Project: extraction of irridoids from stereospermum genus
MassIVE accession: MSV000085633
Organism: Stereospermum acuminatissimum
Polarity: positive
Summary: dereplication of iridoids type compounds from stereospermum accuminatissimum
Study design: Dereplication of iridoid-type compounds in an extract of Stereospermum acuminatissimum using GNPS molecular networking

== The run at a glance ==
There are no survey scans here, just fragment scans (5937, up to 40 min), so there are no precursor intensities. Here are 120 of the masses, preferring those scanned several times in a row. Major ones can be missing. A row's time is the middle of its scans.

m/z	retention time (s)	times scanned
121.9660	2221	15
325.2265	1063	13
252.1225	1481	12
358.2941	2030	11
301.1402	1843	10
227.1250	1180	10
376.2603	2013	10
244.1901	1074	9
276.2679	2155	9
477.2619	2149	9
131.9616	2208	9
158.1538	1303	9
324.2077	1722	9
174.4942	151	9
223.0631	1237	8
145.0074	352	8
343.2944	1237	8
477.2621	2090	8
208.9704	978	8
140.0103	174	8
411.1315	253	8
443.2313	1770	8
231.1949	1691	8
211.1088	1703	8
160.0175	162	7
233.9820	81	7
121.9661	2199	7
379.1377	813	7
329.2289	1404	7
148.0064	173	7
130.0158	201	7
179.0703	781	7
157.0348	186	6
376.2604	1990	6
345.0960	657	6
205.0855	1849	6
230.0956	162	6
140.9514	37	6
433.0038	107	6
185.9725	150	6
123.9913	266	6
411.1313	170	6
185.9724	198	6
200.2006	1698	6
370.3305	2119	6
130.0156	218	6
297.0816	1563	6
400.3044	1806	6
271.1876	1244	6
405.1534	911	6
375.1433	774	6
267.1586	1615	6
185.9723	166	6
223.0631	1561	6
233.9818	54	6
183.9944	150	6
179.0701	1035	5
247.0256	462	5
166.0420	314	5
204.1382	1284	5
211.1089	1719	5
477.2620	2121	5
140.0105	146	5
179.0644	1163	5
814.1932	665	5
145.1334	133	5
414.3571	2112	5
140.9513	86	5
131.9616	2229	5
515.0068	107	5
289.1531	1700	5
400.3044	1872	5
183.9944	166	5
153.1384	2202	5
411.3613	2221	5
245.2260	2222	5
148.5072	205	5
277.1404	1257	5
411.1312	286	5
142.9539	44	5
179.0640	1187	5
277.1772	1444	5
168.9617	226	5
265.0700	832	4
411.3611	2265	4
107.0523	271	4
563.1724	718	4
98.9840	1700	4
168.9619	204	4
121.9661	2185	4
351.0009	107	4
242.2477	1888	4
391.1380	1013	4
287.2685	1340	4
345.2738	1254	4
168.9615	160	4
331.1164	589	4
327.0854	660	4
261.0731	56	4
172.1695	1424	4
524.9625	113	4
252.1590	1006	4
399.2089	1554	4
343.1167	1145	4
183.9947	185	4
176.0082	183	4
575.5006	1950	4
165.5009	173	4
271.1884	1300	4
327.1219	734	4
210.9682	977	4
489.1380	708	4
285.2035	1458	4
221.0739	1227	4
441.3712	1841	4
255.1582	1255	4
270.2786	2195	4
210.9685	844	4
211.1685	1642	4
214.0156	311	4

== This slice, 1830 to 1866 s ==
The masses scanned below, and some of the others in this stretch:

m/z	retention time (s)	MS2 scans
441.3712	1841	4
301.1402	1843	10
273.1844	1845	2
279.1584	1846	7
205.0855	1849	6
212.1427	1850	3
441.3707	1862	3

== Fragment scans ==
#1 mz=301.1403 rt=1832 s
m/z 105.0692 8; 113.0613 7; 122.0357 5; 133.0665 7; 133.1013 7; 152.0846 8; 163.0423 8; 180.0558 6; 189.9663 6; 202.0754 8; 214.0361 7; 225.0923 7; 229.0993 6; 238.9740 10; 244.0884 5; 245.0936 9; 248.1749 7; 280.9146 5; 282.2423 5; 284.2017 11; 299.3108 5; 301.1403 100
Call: Tentative composition C16H22NaO4+.

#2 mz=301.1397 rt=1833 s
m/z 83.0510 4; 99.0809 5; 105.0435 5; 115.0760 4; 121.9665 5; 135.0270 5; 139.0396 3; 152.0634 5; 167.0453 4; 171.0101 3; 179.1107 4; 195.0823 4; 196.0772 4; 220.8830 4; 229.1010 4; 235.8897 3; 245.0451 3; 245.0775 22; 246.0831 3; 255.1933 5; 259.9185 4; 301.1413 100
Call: Tentatively Dibutyl phthalate, CCCCOC(=O)c1ccccc1C(=O)OCCCC or a related isomer (C16H22O4, [M+Na]+).

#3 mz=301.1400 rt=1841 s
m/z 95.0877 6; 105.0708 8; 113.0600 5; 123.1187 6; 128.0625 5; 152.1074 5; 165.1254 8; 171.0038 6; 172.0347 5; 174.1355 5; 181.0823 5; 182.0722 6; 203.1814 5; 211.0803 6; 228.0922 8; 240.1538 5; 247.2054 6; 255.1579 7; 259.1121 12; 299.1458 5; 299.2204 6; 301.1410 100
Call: Tentative composition C16H22NaO4+.

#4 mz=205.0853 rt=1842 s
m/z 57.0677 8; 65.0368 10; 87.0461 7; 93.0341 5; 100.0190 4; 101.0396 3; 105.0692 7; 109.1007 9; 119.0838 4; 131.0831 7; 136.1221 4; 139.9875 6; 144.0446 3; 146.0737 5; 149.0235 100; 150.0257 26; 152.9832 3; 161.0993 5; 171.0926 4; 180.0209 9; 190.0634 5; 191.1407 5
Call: Composition C12H13O3+; not identified further. Confidence 0.99. Class: Benzene and substituted derivatives.
Fragment ions:
93.0341 C6H5O+
105.0692 C8H9+
149.0235 C8H5O3+ loss of C4H8

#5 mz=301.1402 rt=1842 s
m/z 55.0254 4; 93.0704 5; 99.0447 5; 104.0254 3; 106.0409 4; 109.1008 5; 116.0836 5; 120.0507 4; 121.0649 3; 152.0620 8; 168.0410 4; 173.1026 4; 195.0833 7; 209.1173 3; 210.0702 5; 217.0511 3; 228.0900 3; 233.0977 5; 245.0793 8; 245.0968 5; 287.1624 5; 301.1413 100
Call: Tentative composition C16H22NaO4+. Confidence 0.66.
Candidates for C16H22O4 [M+Na]+, with the chance of each:
Dibutyl phthalate, CCCCOC(=O)c1ccccc1C(=O)OCCCC, p=19%
not listed, p=81%
Fragment ions:
93.0704 C7H9+
99.0447 C5H7O2+
104.0254 C7H4O+•
106.0409 C7H6O+•
109.1008 C8H13+
121.0649 C8H9O+
152.0620 C12H8+•
168.0410 C8H8O4+•
209.1173 C12H17O3+ loss of C4H5NaO
245.0793 C12H14NaO4+ loss of C4H8
301.1413 C16H22NaO4+ precursor

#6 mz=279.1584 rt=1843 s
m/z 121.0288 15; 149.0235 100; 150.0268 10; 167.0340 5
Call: Elutes with scan 2, and together they fit one molecule, C16H22O4, as [M+Na]+ there and [M+H]+ here. Tentatively Dibutyl phthalate, CCCCOC(=O)c1ccccc1C(=O)OCCCC or a related isomer (C16H22O4, [M+H]+). Confidence 0.52. Class: Benzene and substituted derivatives.
Fragment ions:
121.0288 C7H5O2+
149.0235 C8H5O3+
167.0340 C8H7O4+

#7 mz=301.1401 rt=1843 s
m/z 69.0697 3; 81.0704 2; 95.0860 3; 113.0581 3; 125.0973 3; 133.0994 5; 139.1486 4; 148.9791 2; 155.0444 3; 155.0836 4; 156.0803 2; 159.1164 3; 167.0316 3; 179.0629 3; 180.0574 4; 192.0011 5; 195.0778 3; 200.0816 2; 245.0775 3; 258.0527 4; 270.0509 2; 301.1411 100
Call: Tentative composition C16H22NaO4+.

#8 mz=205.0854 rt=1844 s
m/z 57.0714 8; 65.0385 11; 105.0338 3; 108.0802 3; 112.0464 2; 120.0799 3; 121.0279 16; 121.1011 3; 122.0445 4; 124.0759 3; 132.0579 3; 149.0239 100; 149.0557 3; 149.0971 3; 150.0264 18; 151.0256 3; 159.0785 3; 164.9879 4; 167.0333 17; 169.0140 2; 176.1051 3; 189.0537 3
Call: Composition C12H13O3+; not identified further. Confidence 1.00. Class: Benzene and substituted derivatives.
Candidates for C12H14O4 [M+H-H2O]+, with the chance of each:
Diethyl phthalate, CCOC(=O)c1ccccc1C(=O)OCC, p=12%
Monobutyl phthalate, CCCCOC(=O)c1ccccc1C(=O)O, p=5%
not listed, p=83%
Fragment ions:
65.0385 C5H5+
121.0279 C7H5O2+ loss of C5H8O
149.0239 C8H5O3+ loss of C4H8

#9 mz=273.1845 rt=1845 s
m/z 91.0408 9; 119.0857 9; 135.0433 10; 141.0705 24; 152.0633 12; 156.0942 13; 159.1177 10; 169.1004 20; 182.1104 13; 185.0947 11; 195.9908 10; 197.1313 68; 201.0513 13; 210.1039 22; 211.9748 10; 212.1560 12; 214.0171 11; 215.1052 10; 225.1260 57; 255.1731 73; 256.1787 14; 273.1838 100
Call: Tentative composition C18H25O2+.

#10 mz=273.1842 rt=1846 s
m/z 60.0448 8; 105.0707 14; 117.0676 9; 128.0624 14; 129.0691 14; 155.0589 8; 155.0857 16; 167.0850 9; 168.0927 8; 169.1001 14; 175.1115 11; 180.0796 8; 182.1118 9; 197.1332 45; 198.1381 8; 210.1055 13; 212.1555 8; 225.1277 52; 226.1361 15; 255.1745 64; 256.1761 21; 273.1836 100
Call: Tentatively Galaxolidone, CC1COC(=O)c2cc3c(cc21)C(C)(C)C(C)C3(C)C (C18H24O2, [M+H]+). Confidence 0.54.
Candidates for C18H24O2 [M+H]+, with the chance of each:
Galaxolidone, CC1COC(=O)c2cc3c(cc21)C(C)(C)C(C)C3(C)C, p=54%
not listed, p=46%
Fragment ions:
105.0707 C8H9+
128.0624 C10H8+•
129.0691 C10H9+
155.0857 C12H11+
168.0927 C13H12+•
175.1115 C12H15O+ loss of C6H10O
197.1332 C15H17+ loss of C3H8O2
212.1555 C16H20+•
225.1277 C16H17O+
226.1361 C16H18O+•
255.1745 C18H23O+ loss of H2O
273.1836 C18H25O2+ precursor

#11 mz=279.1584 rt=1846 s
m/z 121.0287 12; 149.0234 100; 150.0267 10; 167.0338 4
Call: This mass peaks at the same time as that of scan 2, and together they fit one molecule, C16H22O4, as [M+Na]+ there and [M+H]+ here. The ion is then C16H23O4+.
Candidates for C16H22O4 [M+H]+, with the chance of each:
Octyl hydrogen phthalate, CCCCCCCCOC(=O)c1ccccc1C(=O)O, p=25%
Diisobutyl phthalate, CC(C)COC(=O)c1ccccc1C(=O)OCC(C)C, p=9%
Dibutyl phthalate, CCCCOC(=O)c1ccccc1C(=O)OCCCC, p=8%
MEHP, CCCCC(CC)COC(=O)c1ccccc1C(=O)O, p=4%
not listed, p=54%
Fragment ions:
121.0287 C7H5O2+
149.0234 C8H5O3+

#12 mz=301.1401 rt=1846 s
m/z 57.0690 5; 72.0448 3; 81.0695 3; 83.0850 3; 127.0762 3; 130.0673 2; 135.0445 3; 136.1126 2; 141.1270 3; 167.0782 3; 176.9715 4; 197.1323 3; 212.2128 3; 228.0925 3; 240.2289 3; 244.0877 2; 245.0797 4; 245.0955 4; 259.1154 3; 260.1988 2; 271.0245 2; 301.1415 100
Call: Tentatively Dibutyl phthalate, CCCCOC(=O)c1ccccc1C(=O)OCCCC or a related isomer (C16H22O4, [M+Na]+).

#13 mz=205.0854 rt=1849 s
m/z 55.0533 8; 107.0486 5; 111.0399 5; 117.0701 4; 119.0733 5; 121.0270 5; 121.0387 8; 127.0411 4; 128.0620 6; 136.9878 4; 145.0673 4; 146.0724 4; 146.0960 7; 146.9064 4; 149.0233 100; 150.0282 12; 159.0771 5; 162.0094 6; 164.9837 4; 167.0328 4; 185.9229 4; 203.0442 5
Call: C12H13O3+; most likely C12H12O3 as [M+H]+. No structure assigned. Confidence 0.70.
Fragment ions:
55.0533 C4H7+
107.0486 C7H7O+ loss of C5H6O2
117.0701 C9H9+ loss of C3H4O3
149.0233 C8H5O3+ loss of C4H8

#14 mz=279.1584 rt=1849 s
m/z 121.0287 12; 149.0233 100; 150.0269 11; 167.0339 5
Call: This mass peaks at the same time as that of scan 2, and the two masses fit one molecule, C16H22O4, as [M+Na]+ there and [M+H]+ here. So this ion is probably C16H23O4+.
Candidates for C16H22O4 [M+H]+, with the chance of each:
Octyl hydrogen phthalate, CCCCCCCCOC(=O)c1ccccc1C(=O)O, p=25%
Diisobutyl phthalate, CC(C)COC(=O)c1ccccc1C(=O)OCC(C)C, p=10%
Dibutyl phthalate, CCCCOC(=O)c1ccccc1C(=O)OCCCC, p=7%
MEHP, CCCCC(CC)COC(=O)c1ccccc1C(=O)O, p=4%
not listed, p=54%
Fragment ions:
121.0287 C7H5O2+
149.0233 C8H5O3+
167.0339 C8H7O4+

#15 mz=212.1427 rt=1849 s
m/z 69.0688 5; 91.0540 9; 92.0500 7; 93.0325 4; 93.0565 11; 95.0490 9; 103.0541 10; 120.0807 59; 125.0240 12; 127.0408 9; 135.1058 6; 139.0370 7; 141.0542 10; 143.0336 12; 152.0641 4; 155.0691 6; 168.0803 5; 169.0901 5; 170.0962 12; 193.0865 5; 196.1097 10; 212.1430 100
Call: C15H18N+; most likely C15H17N as [M+H]+. No structure assigned. Confidence 0.85.
Candidates for C15H17N [M+H]+, with the chance of each:
N-phenyl-4-propan-2-ylaniline, CC(C)c1ccc(Nc2ccccc2)cc1, p=20%
not listed, p=80%
Fragment ions:
91.0540 C7H7+
92.0500 C6H6N+
93.0565 C6H7N+•
103.0541 C8H7+
120.0807 C8H10N+ loss of C7H8
127.0408 C9H5N+•
168.0803 C12H10N+ loss of C3H8
170.0962 C12H12N+ loss of C3H6
212.1430 C15H18N+ precursor

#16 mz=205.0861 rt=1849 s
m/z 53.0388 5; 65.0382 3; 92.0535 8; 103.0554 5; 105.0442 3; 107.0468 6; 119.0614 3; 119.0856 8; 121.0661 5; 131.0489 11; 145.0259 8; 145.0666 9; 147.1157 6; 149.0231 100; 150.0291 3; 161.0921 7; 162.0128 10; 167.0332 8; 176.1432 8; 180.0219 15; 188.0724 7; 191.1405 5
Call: Composition C12H13O3+; not identified further. A better scan would help confirm this. Confidence 0.98.
Fragment ions:
53.0388 C4H5+
119.0856 C9H11+ loss of C3H2O3
131.0489 C9H7O+ loss of C3H6O2
149.0231 C8H5O3+ loss of C4H8

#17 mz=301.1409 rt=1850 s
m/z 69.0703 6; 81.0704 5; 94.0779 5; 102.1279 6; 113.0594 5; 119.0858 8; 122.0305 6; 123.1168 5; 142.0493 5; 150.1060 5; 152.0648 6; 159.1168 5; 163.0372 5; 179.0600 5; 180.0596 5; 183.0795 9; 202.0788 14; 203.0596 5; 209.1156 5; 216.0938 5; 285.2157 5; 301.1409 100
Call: Tentative composition C16H22NaO4+. A better scan would help confirm this.

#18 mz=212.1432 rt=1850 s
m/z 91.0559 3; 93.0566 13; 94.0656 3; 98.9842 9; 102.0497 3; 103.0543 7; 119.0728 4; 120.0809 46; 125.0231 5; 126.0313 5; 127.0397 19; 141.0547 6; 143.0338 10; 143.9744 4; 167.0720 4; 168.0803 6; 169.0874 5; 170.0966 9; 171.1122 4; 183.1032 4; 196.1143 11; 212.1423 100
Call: Tentative composition C15H18N+. Confidence 0.57.
Candidates for C15H17N [M+H]+, with the chance of each:
N-phenyl-4-propan-2-ylaniline, CC(C)c1ccc(Nc2ccccc2)cc1, p=15%
not listed, p=85%
Fragment ions:
93.0566 C6H7N+•
94.0656 C6H8N+
103.0543 C8H7+
120.0809 C8H10N+ loss of C7H8
168.0803 C12H10N+ loss of C3H8
170.0966 C12H12N+ loss of C3H6
212.1423 C15H18N+ precursor

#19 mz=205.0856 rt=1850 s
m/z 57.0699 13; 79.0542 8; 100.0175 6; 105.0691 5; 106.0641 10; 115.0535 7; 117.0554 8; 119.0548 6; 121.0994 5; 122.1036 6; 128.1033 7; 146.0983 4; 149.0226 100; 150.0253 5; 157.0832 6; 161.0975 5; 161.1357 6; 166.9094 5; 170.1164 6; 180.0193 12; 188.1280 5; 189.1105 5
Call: Tentative composition C12H13O3+. Confidence 0.66.
Candidates for C12H14O4 [M+H-H2O]+, with the chance of each:
Diethyl phthalate, CCOC(=O)c1ccccc1C(=O)OCC, p=16%
Monobutyl phthalate, CCCCOC(=O)c1ccccc1C(=O)O, p=4%
not listed, p=80%
Fragment ions:
57.0699 C4H9+
79.0542 C6H7+
105.0691 C8H9+
115.0535 C9H7+ loss of C3H6O3
117.0554 C5H9O3+ loss of C7H4
149.0226 C8H5O3+ loss of C4H8

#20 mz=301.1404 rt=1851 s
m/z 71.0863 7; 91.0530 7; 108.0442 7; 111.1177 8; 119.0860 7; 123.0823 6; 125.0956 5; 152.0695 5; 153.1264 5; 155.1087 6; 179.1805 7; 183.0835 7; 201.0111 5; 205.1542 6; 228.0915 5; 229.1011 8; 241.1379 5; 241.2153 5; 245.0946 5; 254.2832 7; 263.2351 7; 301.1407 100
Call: Tentative composition C16H22NaO4+.

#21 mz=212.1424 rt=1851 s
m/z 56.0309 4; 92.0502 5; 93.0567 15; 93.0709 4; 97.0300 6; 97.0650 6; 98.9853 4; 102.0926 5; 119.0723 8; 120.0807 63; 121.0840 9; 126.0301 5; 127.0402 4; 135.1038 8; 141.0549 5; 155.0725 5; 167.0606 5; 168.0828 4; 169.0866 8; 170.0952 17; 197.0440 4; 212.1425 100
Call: C15H18N+; most likely C15H17N as [M+H]+. No structure assigned. Confidence 0.94. Class: Benzene and substituted derivatives.
Candidates for C15H17N [M+H]+, with the chance of each:
N-phenyl-4-propan-2-ylaniline, CC(C)c1ccc(Nc2ccccc2)cc1, p=20%
not listed, p=80%
Fragment ions:
92.0502 C6H6N+
93.0567 C6H7N+•
119.0723 C8H9N+•
120.0807 C8H10N+ loss of C7H8
135.1038 C9H13N+•
212.1425 C15H18N+ precursor

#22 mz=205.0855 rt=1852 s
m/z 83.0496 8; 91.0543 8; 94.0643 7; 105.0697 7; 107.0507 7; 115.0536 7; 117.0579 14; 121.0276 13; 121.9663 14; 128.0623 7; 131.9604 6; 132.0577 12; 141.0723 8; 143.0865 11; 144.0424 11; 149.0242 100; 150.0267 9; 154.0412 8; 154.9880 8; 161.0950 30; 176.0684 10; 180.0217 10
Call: Tentative composition C12H13O3+. Confidence 0.81.
Fragment ions:
83.0496 C5H7O+
91.0543 C7H7+
105.0697 C8H9+
115.0536 C9H7+ loss of C3H6O3
121.0276 C7H5O2+ loss of C5H8O
132.0577 C9H8O+•
143.0865 C11H11+ loss of CH2O3
149.0242 C8H5O3+ loss of C4H8

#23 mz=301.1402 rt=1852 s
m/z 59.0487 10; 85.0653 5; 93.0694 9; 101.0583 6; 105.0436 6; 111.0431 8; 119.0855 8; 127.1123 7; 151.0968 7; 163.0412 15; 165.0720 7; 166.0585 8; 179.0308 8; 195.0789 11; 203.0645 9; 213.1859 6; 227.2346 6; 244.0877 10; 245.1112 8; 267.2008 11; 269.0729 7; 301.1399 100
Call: Tentative composition C16H22NaO4+. A better scan would help confirm this.

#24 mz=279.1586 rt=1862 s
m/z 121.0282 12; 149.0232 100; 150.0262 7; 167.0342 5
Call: This mass peaks at the same time as that of scan 2, and together they fit one molecule, C16H22O4, as [M+Na]+ there and [M+H]+ here. Tentatively Dibutyl phthalate, CCCCOC(=O)c1ccccc1C(=O)OCCCC or a related isomer (C16H22O4, [M+H]+). Confidence 0.52. Class: Benzene and substituted derivatives.
Fragment ions:
121.0282 C7H5O2+
149.0232 C8H5O3+
167.0342 C8H7O4+

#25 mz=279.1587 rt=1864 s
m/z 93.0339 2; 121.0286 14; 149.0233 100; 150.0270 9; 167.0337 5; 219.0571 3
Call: This mass peaks at the same time as that of scan 2, and the two masses fit one molecule, C16H22O4, as [M+Na]+ there and [M+H]+ here. Likely Dibutyl phthalate, CCCCOC(=O)c1ccccc1C(=O)OCCCC or a close isomer (C16H22O4, [M+H]+). Confidence 0.80. Class: Benzene and substituted derivatives.
Fragment ions:
121.0286 C7H5O2+
149.0233 C8H5O3+
167.0337 C8H7O4+

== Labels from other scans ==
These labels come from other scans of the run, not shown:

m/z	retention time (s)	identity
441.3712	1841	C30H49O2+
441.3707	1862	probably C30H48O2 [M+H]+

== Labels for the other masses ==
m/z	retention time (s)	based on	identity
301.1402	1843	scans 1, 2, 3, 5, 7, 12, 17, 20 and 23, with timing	probably [M+Na]+ of the molecule that gives 279.1584 (likely Dibutyl phthalate or an isomer), usually a lab contaminant
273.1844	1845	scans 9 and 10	tentatively Galaxolidone, C18H24O2 [M+H]+, usually a lab contaminant
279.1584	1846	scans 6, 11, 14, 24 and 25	likely Dibutyl phthalate or an isomer, C16H22O4 [M+H]+, usually a lab contaminant
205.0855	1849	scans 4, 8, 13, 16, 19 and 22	probably C12H12O3 [M+H]+
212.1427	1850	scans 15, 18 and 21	probably C15H17N [M+H]+

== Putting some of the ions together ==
- At 1846 s, 2 masses probably come from one molecule, likely Dibutyl phthalate or an isomer (C16H22O4), usually a lab contaminant: 279.1584 [M+H]+ and 301.1402 [M+Na]+.